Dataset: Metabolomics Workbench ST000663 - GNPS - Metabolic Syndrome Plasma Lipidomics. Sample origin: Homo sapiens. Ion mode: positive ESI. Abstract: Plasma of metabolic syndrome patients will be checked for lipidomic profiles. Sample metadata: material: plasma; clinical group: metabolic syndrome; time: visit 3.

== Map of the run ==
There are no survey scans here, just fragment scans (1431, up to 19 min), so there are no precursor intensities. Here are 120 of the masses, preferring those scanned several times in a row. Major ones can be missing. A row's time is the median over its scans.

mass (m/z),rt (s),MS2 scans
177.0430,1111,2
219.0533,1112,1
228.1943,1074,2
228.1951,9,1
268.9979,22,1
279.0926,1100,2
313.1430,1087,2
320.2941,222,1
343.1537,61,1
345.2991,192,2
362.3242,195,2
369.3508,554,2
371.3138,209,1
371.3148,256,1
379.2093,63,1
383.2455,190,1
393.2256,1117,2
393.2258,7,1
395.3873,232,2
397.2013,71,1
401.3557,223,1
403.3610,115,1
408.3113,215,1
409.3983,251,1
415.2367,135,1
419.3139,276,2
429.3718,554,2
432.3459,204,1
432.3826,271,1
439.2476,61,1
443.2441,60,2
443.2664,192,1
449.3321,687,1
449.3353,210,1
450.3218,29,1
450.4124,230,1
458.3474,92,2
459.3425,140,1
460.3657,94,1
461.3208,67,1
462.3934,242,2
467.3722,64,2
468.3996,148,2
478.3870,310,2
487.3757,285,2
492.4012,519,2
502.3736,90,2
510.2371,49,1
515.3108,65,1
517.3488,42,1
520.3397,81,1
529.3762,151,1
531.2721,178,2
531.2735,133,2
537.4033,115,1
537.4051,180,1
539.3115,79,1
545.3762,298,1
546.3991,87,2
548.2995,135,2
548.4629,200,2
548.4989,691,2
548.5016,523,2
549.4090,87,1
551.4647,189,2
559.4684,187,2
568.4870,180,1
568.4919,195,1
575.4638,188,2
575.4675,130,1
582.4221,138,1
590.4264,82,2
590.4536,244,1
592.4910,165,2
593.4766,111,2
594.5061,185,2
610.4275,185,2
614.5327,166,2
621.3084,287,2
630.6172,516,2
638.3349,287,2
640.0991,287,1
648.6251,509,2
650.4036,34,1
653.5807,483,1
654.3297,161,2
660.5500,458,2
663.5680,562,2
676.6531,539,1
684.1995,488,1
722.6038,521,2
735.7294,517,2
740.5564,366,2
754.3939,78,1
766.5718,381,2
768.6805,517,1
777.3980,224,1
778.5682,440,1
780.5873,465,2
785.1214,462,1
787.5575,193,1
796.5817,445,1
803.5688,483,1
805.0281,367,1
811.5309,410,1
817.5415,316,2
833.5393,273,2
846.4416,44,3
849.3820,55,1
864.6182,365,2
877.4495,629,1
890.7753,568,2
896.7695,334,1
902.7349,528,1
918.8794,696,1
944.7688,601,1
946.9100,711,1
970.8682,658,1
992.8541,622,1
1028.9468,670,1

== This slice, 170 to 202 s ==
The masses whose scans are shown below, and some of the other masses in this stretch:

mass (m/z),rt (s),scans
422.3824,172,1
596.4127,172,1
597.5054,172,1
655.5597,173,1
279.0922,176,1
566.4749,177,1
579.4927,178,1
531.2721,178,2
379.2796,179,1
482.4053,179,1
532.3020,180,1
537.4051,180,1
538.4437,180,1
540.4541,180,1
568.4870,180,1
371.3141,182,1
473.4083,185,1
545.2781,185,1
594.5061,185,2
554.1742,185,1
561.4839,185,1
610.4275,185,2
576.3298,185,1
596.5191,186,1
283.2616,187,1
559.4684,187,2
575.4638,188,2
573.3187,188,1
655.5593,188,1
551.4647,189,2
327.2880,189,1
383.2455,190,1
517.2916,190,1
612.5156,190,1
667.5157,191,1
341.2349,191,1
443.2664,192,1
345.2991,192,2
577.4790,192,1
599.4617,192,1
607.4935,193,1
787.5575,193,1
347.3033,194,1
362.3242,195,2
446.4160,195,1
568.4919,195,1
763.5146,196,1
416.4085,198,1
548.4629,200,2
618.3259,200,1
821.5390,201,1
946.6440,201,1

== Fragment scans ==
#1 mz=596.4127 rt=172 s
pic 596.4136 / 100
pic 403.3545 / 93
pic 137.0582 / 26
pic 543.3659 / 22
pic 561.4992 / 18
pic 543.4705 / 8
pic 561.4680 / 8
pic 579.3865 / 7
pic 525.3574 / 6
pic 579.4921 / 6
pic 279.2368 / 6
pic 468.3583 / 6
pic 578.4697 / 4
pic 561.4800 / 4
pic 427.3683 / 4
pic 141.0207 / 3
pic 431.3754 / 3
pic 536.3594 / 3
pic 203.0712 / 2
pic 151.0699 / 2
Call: Ion C33H58NO8+, likely [M+NH4]+ of C33H54O8; structure open.
Assigned peaks:
  403.3545: C27H47O2+
  525.3574: C33H49O5+
  543.3659: C33H51O6+
  579.3865: C33H55O8+
  596.4136: precursor

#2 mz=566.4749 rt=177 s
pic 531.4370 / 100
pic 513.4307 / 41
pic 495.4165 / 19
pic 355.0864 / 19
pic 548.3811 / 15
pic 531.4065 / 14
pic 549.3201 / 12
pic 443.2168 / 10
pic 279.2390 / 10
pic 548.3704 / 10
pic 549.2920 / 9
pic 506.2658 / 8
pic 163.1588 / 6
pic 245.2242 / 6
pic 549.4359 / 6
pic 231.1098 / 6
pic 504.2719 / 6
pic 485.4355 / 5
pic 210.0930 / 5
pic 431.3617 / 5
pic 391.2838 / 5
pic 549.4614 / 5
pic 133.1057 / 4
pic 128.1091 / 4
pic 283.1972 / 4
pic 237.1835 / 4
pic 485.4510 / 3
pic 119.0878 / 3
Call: Ion formula probably C34H64NO5+.
Assigned peaks:
  245.2242: C18H29+
  485.4355: C33H57O2+
  495.4165: C34H55O2+
  513.4307: C34H57O3+
  531.4370: C34H59O4+

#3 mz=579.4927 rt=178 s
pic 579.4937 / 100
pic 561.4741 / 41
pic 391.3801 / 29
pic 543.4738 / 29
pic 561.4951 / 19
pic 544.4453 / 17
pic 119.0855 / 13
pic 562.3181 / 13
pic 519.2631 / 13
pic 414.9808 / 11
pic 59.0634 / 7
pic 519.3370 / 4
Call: Ion formula probably C36H67O5+. A better scan would help confirm this.

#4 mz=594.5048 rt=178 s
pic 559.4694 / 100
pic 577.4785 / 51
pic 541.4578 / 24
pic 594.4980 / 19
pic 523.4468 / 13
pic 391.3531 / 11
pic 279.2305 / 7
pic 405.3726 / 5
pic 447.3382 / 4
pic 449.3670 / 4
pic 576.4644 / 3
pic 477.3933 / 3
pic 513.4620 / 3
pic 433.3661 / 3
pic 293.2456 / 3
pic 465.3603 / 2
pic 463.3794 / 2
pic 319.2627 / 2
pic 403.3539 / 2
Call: Ion C36H68NO5+, likely [M+NH4]+ of C36H64O5; structure open.
Assigned peaks:
  279.2305: C18H31O2+
  405.3726: C27H49O2+
  523.4468: C36H59O2+
  541.4578: C36H61O3+
  559.4694: C36H63O4+
  577.4785: C36H65O5+

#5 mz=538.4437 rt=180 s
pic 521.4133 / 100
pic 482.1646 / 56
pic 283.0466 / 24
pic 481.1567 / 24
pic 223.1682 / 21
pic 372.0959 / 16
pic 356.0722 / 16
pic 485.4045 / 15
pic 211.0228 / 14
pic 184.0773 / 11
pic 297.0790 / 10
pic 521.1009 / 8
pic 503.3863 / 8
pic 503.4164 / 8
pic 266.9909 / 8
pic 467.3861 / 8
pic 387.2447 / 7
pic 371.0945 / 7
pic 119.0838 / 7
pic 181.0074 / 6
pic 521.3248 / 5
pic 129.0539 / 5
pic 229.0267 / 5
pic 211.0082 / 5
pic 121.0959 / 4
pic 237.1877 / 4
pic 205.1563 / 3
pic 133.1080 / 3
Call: Ion formula probably C32H60NO5+.

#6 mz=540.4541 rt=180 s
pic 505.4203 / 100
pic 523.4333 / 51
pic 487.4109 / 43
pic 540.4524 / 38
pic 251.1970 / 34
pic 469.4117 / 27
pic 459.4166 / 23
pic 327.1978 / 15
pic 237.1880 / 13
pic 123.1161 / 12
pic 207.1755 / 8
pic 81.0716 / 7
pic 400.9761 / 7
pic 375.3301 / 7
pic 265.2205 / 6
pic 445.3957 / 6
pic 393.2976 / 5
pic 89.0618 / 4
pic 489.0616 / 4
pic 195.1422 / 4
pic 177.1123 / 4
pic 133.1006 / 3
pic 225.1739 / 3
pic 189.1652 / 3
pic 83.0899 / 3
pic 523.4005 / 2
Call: Losses from the precursor: H2O + NH3 to 505.4203. By mass alone: 123.1161 C9H15+.

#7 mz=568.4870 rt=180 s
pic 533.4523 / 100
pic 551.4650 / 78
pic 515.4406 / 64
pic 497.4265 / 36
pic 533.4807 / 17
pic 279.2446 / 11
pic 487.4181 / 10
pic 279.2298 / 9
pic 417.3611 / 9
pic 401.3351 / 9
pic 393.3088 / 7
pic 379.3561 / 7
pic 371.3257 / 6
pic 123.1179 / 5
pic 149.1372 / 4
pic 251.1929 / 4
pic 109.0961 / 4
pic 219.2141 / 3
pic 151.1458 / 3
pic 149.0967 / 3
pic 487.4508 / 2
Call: Ion C34H66NO5+, likely [M+NH4]+ of C34H62O5; structure open. A better scan would help confirm this.
Assigned peaks:
  279.2298: C18H31O2+
  379.3561: C25H47O2+
  533.4523: C34H61O4+
  533.4807: C34H63NO3+•
  551.4650: C34H63O5+

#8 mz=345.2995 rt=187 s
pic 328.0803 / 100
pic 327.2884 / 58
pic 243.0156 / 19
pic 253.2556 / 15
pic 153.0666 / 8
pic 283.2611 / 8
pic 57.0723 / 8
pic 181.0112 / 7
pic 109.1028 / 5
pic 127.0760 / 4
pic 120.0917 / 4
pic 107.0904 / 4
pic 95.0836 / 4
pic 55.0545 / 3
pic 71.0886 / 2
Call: Ion formula C20H41O4+; adduct and structure open. Much of the strong signal is not assigned to this ion.

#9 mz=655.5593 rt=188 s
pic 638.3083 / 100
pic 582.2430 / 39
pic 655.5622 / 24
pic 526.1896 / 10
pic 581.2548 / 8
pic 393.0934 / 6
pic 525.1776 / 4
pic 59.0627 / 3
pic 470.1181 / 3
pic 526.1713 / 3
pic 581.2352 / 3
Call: Ion formula probably C38H75N2O6+. Another ion of the same compound would help confirm this. Much of the strong signal is not assigned to this ion.

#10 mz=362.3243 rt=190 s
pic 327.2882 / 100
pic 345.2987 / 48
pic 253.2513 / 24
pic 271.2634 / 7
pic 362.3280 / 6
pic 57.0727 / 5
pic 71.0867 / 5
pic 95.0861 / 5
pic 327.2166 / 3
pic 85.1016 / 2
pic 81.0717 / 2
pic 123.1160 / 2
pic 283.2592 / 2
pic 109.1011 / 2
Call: Likely the lipid MG 17:0 (C20H40O4, [M+NH4]+).
Assigned peaks:
  95.0861: C7H11+
  253.2513: C17H33O+
  271.2634: C17H35O2+
  327.2882: C20H39O3+
  345.2987: C20H41O4+
  362.3280: precursor

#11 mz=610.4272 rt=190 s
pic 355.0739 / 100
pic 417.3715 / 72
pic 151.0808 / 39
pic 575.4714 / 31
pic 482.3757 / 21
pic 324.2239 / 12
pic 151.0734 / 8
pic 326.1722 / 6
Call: Ion formula C34H60NO8+; adduct and structure open. A better scan would help confirm this.

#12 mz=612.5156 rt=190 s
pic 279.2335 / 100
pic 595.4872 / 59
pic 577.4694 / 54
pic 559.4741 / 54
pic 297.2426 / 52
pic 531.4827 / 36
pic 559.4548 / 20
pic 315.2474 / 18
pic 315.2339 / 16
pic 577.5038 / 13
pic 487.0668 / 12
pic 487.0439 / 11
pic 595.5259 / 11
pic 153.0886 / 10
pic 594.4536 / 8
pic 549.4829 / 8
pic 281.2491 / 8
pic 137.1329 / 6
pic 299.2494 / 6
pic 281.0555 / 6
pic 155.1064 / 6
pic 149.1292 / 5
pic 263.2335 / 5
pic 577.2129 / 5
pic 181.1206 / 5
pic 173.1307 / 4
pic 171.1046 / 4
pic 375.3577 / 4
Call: Ion formula probably C36H70NO6+. A better scan would help confirm this.

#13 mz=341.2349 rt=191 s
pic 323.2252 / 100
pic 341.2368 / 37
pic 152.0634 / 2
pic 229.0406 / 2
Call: Probably not a sample metabolite as such: calcium adduct ion, CaC18H37O3+.

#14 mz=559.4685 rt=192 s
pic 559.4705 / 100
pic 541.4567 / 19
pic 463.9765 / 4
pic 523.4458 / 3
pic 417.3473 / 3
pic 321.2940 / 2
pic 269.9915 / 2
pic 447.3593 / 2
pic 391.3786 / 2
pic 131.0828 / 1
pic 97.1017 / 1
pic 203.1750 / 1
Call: This mass peaks at the same time as that of scan 4, and together they fit one molecule, C36H64O5, as [M+NH4]+ there and [M+H-H2O]+ here. So this ion is probably C36H63O4+.
Assigned peaks:
  97.1017: C7H13+
  541.4567: C36H61O3+
  559.4705: precursor

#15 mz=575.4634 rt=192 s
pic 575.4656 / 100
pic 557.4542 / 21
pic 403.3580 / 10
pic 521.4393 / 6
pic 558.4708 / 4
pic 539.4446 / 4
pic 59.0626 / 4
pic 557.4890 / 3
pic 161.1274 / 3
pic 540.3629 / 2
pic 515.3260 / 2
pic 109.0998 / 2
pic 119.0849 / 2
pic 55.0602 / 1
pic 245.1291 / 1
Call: Ion formula probably C36H63O5+.
Assigned peaks:
  109.0998: C8H13+
  119.0849: C9H11+
  403.3580: C27H47O2+
  539.4446: C36H59O3+
  557.4542: C36H61O4+
  575.4656: precursor

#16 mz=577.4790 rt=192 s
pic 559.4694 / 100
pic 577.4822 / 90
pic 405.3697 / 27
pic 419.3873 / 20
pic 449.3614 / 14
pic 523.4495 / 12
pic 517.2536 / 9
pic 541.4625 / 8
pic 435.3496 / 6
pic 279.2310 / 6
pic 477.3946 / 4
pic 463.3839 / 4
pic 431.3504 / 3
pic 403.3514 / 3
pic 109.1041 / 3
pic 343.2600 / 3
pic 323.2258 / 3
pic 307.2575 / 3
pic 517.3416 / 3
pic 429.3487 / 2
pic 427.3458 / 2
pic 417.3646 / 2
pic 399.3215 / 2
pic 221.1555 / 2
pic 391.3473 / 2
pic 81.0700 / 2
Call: Ion formula probably C36H65O5+.
Assigned peaks:
  279.2310: C18H31O2+
  405.3697: C27H49O2+
  419.3873: C28H51O2+
  449.3614: C28H49O4+
  477.3946: C30H53O4+
  523.4495: C36H59O2+
  541.4625: C36H61O3+
  559.4694: C36H63O4+
  577.4822: precursor

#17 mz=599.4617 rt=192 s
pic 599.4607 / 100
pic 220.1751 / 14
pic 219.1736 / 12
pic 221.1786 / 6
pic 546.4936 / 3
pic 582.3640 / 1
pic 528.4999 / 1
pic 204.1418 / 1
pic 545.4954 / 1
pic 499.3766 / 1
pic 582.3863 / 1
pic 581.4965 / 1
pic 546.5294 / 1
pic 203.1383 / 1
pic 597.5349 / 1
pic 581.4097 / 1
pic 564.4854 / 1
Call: Ion formula probably C36H64NaO5+. Another ion of the same compound would help confirm this.

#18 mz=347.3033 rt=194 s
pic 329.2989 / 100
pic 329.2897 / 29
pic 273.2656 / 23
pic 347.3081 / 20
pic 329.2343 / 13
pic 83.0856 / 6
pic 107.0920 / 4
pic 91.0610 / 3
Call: Ion formula probably C22H39N2O+. A better scan would help confirm this.

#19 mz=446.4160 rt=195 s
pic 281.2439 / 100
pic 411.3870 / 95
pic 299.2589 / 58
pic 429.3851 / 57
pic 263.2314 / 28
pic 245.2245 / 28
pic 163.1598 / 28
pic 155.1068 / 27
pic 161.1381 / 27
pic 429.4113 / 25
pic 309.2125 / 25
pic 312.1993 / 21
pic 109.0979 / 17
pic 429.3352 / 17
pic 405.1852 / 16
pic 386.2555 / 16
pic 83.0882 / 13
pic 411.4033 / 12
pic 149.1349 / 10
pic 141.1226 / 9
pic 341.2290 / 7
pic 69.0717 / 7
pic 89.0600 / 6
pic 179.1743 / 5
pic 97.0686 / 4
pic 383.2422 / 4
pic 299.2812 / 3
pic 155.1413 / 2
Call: Ion formula probably C26H56NO4+. A better scan would help confirm this. Much of the strong signal is not assigned to this ion.

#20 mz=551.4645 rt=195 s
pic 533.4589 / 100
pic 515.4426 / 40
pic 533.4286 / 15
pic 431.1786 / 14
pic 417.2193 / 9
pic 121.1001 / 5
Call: Ion formula probably C34H63O5+.
Assigned peaks:
  121.1001: C9H13+
  515.4426: C34H59O3+
  533.4589: C34H61O4+

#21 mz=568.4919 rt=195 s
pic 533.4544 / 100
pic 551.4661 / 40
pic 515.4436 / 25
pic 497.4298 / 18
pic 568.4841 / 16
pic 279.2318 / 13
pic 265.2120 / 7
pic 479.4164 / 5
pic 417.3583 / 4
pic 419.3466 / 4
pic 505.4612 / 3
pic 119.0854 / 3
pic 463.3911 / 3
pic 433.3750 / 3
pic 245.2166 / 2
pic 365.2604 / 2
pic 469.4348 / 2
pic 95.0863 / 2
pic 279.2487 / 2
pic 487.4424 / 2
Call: Ion C34H66NO5+, likely [M+NH4]+ of C34H62O5; structure open. A better scan would help confirm this.
Assigned peaks:
  279.2318: C18H31O2+
  417.3583: C24H49O5+
  515.4436: C34H59O3+
  533.4544: C34H61O4+
  551.4661: C34H63O5+

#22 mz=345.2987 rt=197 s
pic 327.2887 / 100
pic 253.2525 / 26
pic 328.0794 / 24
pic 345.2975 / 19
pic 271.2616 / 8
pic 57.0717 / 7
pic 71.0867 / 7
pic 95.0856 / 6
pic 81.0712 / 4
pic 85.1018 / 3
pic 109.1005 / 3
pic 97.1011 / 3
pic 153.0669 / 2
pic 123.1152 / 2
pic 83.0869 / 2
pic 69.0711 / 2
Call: Comes out with scan 10, and the two masses fit one molecule, C20H40O4, as [M+NH4]+ there and [M+H]+ here. Tentatively the lipid MG 17:0 (C20H40O4, [M+H]+).
Assigned peaks:
  95.0856: C7H11+
  253.2525: C17H33O+
  271.2616: C17H35O2+
  327.2887: C20H39O3+
  345.2975: precursor

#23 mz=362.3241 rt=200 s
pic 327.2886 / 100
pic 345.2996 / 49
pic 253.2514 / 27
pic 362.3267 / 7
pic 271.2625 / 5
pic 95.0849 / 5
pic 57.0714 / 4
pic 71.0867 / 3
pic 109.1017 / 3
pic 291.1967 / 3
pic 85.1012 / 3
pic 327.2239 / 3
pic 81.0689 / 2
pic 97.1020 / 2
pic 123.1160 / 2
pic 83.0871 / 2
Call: Likely the lipid MG 17:0 (C20H40O4, [M+NH4]+).
Assigned peaks:
  95.0849: C7H11+
  253.2514: C17H33O+
  271.2625: C17H35O2+
  327.2886: C20H39O3+
  345.2996: C20H41O4+
  362.3267: precursor

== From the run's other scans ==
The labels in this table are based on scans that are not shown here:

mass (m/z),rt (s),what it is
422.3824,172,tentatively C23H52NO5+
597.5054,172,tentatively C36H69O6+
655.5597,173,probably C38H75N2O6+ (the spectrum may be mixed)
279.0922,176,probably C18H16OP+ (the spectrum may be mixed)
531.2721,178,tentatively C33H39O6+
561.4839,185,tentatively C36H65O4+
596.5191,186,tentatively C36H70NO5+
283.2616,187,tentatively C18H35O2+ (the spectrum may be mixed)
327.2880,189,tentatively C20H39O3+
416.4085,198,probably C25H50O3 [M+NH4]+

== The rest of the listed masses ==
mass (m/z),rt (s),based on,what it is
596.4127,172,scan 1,probably C33H54O8 [M+NH4]+
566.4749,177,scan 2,tentatively C34H64NO5+
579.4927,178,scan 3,tentatively C36H67O5+
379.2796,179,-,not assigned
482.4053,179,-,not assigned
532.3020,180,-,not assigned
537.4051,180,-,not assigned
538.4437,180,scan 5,tentatively C32H60NO5+
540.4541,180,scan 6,not assigned
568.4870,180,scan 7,probably C34H62O5 [M+NH4]+
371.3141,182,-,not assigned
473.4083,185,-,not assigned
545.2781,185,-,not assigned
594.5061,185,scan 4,probably C36H64O5 [M+NH4]+
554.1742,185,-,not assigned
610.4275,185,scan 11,probably C34H60NO8+
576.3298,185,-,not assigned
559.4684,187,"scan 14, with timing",probably [M+H-H2O]+ of the molecule that gives 594.5061 (C36H64O5)
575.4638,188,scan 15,tentatively C36H63O5+
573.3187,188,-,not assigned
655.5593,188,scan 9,tentatively C38H75N2O6+ (the spectrum may be mixed)
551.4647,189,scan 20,tentatively C34H63O5+
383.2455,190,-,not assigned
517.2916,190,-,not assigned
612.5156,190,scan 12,tentatively C36H70NO6+
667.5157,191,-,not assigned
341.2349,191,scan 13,probably a calcium adduct ion
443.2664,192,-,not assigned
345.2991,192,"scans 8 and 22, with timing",probably [M+H]+ of the molecule that gives 362.3242 (likely MG 17:0)
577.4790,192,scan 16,tentatively C36H65O5+
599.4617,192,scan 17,tentatively C36H64NaO5+
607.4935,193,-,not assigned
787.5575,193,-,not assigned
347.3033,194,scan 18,tentatively C22H39N2O+
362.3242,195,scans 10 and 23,"likely MG 17:0, C20H40O4 [M+NH4]+"
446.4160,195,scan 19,tentatively C26H56NO4+ (the spectrum may be mixed)
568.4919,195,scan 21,probably C34H62O5 [M+NH4]+
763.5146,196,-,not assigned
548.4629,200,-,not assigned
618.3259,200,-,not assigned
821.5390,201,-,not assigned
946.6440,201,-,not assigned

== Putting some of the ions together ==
- At 185 s, 2 masses probably come from one molecule, C36H64O5: 594.5061 [M+NH4]+ and 559.4684 [M+H-H2O]+.
- At 195 s, 2 masses probably come from one molecule, likely MG 17:0 (C20H40O4): 362.3242 [M+NH4]+ and 345.2991 [M+H]+.